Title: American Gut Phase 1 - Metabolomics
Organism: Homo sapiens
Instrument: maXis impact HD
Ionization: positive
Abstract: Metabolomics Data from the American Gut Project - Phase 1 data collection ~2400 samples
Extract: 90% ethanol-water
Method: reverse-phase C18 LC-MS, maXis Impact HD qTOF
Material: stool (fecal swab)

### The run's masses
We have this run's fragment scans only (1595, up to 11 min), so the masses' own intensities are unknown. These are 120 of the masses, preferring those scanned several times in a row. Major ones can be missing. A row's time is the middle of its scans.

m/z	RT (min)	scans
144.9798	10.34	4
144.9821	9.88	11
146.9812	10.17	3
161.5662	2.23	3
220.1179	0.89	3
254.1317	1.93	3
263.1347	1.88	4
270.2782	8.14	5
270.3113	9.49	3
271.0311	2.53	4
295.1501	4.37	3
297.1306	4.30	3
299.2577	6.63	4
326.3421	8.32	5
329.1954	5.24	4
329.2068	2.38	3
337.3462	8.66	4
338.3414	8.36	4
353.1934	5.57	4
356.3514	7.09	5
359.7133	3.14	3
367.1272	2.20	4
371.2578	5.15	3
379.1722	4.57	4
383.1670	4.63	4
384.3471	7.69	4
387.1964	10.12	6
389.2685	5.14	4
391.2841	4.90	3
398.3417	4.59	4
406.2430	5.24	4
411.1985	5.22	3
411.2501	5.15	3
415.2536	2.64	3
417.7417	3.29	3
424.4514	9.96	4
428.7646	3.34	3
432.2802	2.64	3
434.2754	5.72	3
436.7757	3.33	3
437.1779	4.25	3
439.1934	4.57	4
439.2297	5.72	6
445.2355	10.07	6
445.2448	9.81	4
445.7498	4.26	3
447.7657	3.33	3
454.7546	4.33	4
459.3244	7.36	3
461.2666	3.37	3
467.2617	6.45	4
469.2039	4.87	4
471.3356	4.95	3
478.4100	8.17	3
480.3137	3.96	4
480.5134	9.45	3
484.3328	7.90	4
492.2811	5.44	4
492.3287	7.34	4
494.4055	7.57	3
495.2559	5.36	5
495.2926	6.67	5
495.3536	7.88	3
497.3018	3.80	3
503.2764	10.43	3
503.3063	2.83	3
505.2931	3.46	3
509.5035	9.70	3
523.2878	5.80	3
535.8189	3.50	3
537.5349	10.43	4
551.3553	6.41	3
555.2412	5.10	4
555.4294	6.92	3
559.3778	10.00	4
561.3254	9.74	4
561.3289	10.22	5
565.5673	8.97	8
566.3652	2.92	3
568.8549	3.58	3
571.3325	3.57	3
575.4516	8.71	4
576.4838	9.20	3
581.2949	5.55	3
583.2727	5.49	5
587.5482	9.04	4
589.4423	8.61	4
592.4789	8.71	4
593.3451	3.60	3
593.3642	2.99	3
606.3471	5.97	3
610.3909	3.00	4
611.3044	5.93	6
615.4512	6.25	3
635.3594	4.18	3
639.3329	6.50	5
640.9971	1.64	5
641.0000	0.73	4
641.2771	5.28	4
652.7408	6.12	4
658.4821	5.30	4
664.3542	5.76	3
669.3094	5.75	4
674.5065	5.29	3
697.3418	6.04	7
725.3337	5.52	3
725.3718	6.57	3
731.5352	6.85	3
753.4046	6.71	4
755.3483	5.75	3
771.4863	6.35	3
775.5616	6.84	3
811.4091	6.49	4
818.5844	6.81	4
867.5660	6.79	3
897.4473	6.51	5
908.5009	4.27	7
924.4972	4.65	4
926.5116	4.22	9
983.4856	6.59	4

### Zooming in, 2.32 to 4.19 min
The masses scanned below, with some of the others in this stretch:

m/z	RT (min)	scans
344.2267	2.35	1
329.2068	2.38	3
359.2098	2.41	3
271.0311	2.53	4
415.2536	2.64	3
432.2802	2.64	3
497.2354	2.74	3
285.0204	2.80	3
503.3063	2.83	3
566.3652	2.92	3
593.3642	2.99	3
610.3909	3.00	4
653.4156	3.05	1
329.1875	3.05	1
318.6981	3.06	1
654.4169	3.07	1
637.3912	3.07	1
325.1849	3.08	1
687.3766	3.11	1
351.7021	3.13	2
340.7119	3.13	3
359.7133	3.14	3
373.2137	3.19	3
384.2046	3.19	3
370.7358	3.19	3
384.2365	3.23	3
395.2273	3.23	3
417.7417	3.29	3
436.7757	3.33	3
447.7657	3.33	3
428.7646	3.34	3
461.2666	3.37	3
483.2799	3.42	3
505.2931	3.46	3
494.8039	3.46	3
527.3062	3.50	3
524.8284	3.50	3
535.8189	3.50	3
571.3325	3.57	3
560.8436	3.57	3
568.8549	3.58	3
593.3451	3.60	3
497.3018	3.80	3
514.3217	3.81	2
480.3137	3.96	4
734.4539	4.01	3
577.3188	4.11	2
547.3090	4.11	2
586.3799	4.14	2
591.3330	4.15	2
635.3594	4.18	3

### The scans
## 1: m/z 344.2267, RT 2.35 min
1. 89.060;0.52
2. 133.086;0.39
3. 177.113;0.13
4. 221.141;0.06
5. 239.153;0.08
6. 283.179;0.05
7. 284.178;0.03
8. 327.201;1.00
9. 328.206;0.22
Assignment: heptaethylene glycol, OCCOCCOCCOCCOCCOCCOCCO; C14H30O8, [M+NH4]+. No standard was run. Estimated probability 0.97.
Structure candidates for C14H30O8 [M+NH4]+, most likely first: 0.97 heptaethylene glycol, OCCOCCOCCOCCOCCOCCOCCO; 0.03 not listed
Peak assignments: 89.060 C4H9O2+ (piece *CCOCCO); 327.201 C14H31O8+ (loss of NH3)

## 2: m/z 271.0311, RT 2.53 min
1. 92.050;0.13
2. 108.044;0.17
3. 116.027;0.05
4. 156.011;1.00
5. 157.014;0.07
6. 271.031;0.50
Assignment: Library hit: sulfamethizole; C9H10N4O2S2; [M+H]+; Cc1nnc(NS(=O)(=O)c2ccc(N)cc2)s1. A positional isomer or stereoisomer could give the same spectrum.
Peak assignments: 92.050 C6H6N+ (piece *c1ccc(N)cc1); 108.044 C6H6NO+; 116.027 C3H6N3S+; 156.011 C6H6NO2S+ (piece *S(=O)(=O)c1ccc(N)cc1); 271.031 C9H11N4O2S2+ precursor

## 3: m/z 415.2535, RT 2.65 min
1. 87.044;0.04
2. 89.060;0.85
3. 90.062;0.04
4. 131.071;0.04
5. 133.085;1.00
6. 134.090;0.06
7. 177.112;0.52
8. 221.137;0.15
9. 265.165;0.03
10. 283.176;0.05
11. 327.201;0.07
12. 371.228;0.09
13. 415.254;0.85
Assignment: C18H38O10, seen as [M+H]+. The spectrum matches Nonaethylene glycol, OCCOCCOCCOCCOCCOCCOCCOCCOCCO (MSI level 2). Stereochemistry is not determined.
Peak assignments: 87.044 C4H7O2+; 89.060 C4H9O2+ (piece *CCOCCO); 131.071 C6H11O3+; 221.137 C10H21O5+ (piece *CCOCCOCCOCCOCCO); 265.165 C12H25O6+ (piece *CCOCCOCCOCCOCCOCCO); 283.176 C12H27O7+ (piece *OCCOCCOCCOCCOCCOCCO); 327.201 C14H31O8+ (piece *OCCOCCOCCOCCOCCOCCOCCO); 371.228 C16H35O9+ (loss of C2H4O); 415.254 C18H39O10+ precursor

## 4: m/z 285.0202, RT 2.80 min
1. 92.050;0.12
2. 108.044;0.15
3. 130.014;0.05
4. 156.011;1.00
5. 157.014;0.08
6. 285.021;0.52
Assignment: Sulfachloropyridazine, Nc1ccc(S(=O)(=O)Nc2ccc(Cl)nn2)cc1; C10H9ClN4O2S, [M+H]+. No standard was run. Estimated probability 0.91.
Structure candidates for C10H9ClN4O2S [M+H]+, most likely first: 0.91 Sulfachloropyridazine, Nc1ccc(S(=O)(=O)Nc2ccc(Cl)nn2)cc1; 0.04 Sulfaclozine, Nc1ccc(S(=O)(=O)Nc2cncc(Cl)n2)cc1; 0.05 not listed
Peak assignments: 92.050 C6H6N+ (piece *c1ccc(N)cc1); 108.044 C6H6NO+; 156.011 C6H6NO2S+ (piece *S(=O)(=O)c1ccc(N)cc1); 285.021 C10H10ClN4O2S+ precursor

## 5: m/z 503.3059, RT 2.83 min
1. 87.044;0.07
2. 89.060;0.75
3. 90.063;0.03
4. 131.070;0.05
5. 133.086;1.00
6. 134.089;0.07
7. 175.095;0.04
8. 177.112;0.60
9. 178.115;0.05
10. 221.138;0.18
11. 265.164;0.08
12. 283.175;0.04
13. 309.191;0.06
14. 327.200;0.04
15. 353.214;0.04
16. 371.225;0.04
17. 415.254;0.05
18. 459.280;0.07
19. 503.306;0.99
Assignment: C22H46O12, seen as [M+H]+. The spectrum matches undecaethylene glycol, O(CCOCCO)CCOCCOCCOCCOCCOCCOCCOCCOCCO (MSI level 2).
Peak assignments: 87.044 C4H7O2+; 89.060 C4H9O2+ (piece *CCOCCO); 131.070 C6H11O3+; 221.138 C10H21O5+ (piece *CCOCCOCCOCCOCCO); 265.164 C12H25O6+ (piece *CCOCCOCCOCCOCCOCCO); 283.175 C12H27O7+ (piece *OCCOCCOCCOCCOCCOCCO); 327.200 C14H31O8+ (piece *OCCOCCOCCOCCOCCOCCOCCO); 503.306 C22H47O12+ precursor

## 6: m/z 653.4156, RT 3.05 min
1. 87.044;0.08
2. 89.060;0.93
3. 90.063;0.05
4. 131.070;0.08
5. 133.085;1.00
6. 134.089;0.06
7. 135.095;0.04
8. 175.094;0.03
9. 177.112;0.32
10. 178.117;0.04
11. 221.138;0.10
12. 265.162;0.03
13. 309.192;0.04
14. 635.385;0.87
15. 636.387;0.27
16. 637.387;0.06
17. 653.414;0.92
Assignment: Fragments with one fitting formula: 131.070 C6H11O3+, 89.060 C4H9O2+, 87.044 C4H7O2+. Commonly read as 89.060 (polyethylene glycol unit), though other structures fit.

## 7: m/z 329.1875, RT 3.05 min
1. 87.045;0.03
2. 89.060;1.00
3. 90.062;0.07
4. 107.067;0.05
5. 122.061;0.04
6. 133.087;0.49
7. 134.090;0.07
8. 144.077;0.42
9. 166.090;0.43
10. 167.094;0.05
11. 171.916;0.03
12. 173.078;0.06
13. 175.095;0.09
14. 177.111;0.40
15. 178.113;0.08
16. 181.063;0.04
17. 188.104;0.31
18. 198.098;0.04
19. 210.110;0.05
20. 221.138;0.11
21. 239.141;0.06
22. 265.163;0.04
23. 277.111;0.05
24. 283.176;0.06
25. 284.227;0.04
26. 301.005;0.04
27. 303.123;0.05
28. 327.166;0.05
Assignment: Fragments with one fitting formula: 89.060 C4H9O2+. Commonly read as 89.060 (polyethylene glycol unit), though other structures fit. Candidate ion formulas, none certain: C17H30O4P+ 0.12.

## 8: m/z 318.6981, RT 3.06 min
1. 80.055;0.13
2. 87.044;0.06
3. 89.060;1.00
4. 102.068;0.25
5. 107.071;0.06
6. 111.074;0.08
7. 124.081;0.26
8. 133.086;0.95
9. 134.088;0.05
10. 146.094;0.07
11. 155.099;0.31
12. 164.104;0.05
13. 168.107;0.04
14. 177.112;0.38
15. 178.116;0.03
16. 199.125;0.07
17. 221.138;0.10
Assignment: Fragments with one fitting formula: 107.071 C4H11O3+, 89.060 C4H9O2+, 87.044 C4H7O2+. Commonly read as 89.060 (polyethylene glycol unit), though other structures fit.

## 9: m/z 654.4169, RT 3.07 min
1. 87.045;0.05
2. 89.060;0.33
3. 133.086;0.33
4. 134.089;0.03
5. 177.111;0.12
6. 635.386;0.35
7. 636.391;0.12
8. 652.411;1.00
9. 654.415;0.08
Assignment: Fragments with one fitting formula: 89.060 C4H9O2+. Commonly read as 89.060 (polyethylene glycol unit), though other structures fit.

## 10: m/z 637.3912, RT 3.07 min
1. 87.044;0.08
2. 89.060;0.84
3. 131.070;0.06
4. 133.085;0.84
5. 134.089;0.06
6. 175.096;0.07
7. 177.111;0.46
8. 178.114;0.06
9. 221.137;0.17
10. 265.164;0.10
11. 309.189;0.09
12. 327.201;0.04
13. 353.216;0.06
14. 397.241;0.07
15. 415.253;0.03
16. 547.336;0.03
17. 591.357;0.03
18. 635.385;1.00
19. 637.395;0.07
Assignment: Fragments with one fitting formula: 89.060 C4H9O2+, 87.044 C4H7O2+. Commonly read as 89.060 (polyethylene glycol unit), though other structures fit.

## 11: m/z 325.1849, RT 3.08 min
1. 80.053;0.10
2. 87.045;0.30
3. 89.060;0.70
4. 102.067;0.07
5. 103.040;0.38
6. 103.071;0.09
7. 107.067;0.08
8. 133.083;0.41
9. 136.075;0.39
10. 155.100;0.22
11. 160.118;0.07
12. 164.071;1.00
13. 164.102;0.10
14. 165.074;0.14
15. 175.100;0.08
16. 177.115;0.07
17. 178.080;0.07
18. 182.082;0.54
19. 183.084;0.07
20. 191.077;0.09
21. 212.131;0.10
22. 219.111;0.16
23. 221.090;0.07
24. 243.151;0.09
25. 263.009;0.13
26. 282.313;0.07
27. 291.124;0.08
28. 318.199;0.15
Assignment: Best ion formula, uncertain: C14H29O8+. A better scan would help confirm this. Some main peaks are unassigned, so the spectrum may be mixed.

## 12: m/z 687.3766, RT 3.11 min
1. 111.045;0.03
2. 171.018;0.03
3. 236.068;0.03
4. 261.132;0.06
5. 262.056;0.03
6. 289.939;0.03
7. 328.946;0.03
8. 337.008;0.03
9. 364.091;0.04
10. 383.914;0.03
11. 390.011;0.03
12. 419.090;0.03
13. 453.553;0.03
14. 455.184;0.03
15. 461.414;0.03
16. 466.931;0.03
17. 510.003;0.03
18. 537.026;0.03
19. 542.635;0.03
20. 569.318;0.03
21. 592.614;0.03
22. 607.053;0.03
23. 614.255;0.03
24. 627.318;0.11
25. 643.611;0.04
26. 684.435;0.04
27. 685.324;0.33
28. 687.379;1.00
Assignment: Best ion formula, uncertain: C29H60NaO16+. Another ion of the same compound would help confirm this.

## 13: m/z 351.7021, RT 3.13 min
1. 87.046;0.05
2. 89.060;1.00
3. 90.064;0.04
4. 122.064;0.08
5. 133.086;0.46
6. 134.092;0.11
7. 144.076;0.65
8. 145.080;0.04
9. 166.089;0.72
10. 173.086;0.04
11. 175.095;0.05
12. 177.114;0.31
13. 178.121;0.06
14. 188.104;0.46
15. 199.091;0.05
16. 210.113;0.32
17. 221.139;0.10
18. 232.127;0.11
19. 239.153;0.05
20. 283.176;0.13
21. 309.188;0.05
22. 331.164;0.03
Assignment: Fragments with one fitting formula: 144.076 C5H10N3O2+, 89.060 C4H9O2+. Commonly read as 89.060 (polyethylene glycol unit), though other structures fit.

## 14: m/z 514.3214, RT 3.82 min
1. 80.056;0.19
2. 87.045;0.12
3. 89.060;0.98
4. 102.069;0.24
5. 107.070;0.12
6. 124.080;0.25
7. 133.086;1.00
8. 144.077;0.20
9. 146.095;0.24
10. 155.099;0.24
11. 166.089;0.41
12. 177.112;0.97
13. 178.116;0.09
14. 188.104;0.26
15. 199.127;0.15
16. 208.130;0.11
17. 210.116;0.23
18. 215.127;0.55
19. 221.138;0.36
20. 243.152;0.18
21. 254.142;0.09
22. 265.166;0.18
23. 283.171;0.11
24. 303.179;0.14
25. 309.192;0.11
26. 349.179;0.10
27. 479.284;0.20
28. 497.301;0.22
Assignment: The ion is C23H48NO11+. Estimated probability 0.95.
Peak assignments: 89.060 C4H9O2+; 107.070 C4H11O3+; 215.127 C11H19O4+; 221.138 C10H21O5+; 265.166 C15H23NO3+•; 479.284 C23H43O10+ (loss of H2O + NH3)

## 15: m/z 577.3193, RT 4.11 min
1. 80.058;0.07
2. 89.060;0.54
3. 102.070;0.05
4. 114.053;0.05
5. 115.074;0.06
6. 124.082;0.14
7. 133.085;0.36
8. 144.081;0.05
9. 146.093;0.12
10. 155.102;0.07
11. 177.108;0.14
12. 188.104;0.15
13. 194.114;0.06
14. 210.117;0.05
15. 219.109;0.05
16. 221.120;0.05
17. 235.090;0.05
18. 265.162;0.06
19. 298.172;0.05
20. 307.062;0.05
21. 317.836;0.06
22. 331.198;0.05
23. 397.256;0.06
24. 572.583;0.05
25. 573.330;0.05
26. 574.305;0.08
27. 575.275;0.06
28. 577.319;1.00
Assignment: Best ion formula, uncertain: C28H49O12+. A better scan would help confirm this. Estimated probability 0.78.
Structure candidates for C28H48O12 [M+H]+, most likely first: 0.14 CC(=O)OCCOCCOCCOCCOCCOCCOCCOCCOCCOCCOc1ccccc1; 0.09 COC(=O)CCOCCOCCOCCOCCOCCOCCOCCOCCOCCOc1ccccc1; 0.77 not listed
Peak assignments: 89.060 C4H9O2+; 265.162 C12H25O6+; 397.256 C22H37O6+; 577.319 C28H49O12+ precursor

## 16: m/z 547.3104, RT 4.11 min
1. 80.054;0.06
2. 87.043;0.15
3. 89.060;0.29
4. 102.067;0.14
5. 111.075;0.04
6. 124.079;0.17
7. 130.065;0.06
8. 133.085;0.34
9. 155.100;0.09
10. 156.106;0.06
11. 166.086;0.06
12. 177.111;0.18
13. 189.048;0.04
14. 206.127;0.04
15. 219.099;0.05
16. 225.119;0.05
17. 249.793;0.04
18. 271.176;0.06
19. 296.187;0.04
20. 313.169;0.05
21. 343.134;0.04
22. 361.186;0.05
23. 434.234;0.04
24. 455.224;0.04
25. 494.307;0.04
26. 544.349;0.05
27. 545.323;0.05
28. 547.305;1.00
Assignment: Fragments with one fitting formula: 130.065 C9H8N+, 89.060 C4H9O2+, 87.043 C4H7O2+. Commonly read as 130.065 (indole methylene), 89.060 (polyethylene glycol unit), though other structures fit.

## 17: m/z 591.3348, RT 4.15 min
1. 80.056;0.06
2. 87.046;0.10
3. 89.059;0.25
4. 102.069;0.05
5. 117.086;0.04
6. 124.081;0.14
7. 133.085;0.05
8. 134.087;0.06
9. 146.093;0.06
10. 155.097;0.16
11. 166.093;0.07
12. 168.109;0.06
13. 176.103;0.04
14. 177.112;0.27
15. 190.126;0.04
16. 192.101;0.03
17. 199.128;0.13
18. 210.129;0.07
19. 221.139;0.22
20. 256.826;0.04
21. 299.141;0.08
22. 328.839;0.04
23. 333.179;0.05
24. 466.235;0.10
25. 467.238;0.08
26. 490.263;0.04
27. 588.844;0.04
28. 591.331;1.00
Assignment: Best ion formula, uncertain: C27H52NaO12+. Another ion of the same compound would help confirm this.

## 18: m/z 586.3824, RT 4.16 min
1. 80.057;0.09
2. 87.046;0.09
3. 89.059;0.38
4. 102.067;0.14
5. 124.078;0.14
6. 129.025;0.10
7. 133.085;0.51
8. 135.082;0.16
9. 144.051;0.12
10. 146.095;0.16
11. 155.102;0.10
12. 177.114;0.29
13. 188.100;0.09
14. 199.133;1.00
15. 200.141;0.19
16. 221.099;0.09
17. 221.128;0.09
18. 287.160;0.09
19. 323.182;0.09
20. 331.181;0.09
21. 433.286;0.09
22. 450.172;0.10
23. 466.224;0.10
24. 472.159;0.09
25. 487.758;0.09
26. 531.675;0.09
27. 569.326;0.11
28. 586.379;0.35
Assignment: Best ion formula, uncertain: C27H56NO12+. A better scan would help confirm this. Estimated probability 0.68.
Peak assignments: 89.059 C4H9O2+; 199.133 C11H19O3+; 586.379 C27H56NO12+ precursor

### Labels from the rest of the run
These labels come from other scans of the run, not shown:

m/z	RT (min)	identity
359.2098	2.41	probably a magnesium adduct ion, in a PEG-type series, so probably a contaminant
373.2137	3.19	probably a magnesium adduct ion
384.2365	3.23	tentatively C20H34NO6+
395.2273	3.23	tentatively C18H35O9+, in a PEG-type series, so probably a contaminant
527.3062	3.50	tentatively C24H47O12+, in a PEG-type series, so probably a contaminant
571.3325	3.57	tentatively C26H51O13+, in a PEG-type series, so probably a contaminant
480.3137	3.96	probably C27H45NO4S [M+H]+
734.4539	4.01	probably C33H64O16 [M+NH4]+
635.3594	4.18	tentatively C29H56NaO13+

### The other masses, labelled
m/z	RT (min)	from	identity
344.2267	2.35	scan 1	heptaethylene glycol, C14H30O8 [M+NH4]+, usually a lab contaminant
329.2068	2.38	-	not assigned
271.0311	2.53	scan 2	putatively sulfamethizole, C9H10N4O2S2 [M+H]+, often an added standard
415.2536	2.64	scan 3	putatively Nonaethylene glycol, C18H38O10 [M+H]+, usually a lab contaminant
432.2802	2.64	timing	probably [M+NH4]+ of the molecule that gives 415.2536 (putatively Nonaethylene glycol), usually a lab contaminant
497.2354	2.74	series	likely a PEG-type polymer or detergent, one of a series with steps of C2H4O
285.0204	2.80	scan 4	Sulfachloropyridazine, C10H9ClN4O2S [M+H]+, often an added standard
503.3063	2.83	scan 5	putatively undecaethylene glycol, C22H46O12 [M+H]+, usually a lab contaminant
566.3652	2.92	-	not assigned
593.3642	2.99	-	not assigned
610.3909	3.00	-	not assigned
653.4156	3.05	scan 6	not assigned
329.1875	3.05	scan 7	not assigned
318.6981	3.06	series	likely a PEG-type polymer or detergent, one of a series with steps of C2H4O
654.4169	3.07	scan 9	not assigned
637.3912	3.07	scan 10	not assigned
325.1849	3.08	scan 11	tentatively C14H29O8+ (the spectrum may be mixed)
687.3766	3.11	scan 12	tentatively C29H60NaO16+
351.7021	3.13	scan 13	not assigned
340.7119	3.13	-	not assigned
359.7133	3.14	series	likely a PEG-type polymer or detergent, one of a series with steps of C2H4O
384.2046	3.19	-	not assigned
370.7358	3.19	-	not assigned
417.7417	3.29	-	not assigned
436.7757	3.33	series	likely a PEG-type polymer or detergent, one of a series with steps of C2H4O
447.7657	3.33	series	likely a PEG-type polymer or detergent, one of a series with steps of C2H4O
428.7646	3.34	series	likely a PEG-type polymer or detergent, one of a series with steps of C2H4O
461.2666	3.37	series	likely a PEG-type polymer or detergent, one of a series with steps of C2H4O
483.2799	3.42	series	likely a PEG-type polymer or detergent, one of a series with steps of C2H4O
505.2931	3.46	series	likely a PEG-type polymer or detergent, one of a series with steps of C2H4O
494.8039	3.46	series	likely a PEG-type polymer or detergent, one of a series with steps of C2H4O
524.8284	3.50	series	likely a PEG-type polymer or detergent, one of a series with steps of C2H4O
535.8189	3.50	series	likely a PEG-type polymer or detergent, one of a series with steps of C2H4O
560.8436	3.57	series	likely a PEG-type polymer or detergent, one of a series with steps of C2H4O
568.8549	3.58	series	likely a PEG-type polymer or detergent, one of a series with steps of C2H4O
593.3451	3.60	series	likely a PEG-type polymer or detergent, one of a series with steps of C2H4O
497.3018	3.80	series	likely a PEG-type polymer or detergent, one of a series with steps of C2H4O
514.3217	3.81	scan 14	C23H48NO11+
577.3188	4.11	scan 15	tentatively C28H49O12+
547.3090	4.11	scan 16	not assigned
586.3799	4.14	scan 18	tentatively C27H56NO12+
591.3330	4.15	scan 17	tentatively C27H52NaO12+

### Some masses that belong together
- At 2.64 min, 2 masses probably come from one molecule, putatively Nonaethylene glycol (C18H38O10), usually a lab contaminant: 415.2536 [M+H]+ and 432.2802 [M+NH4]+.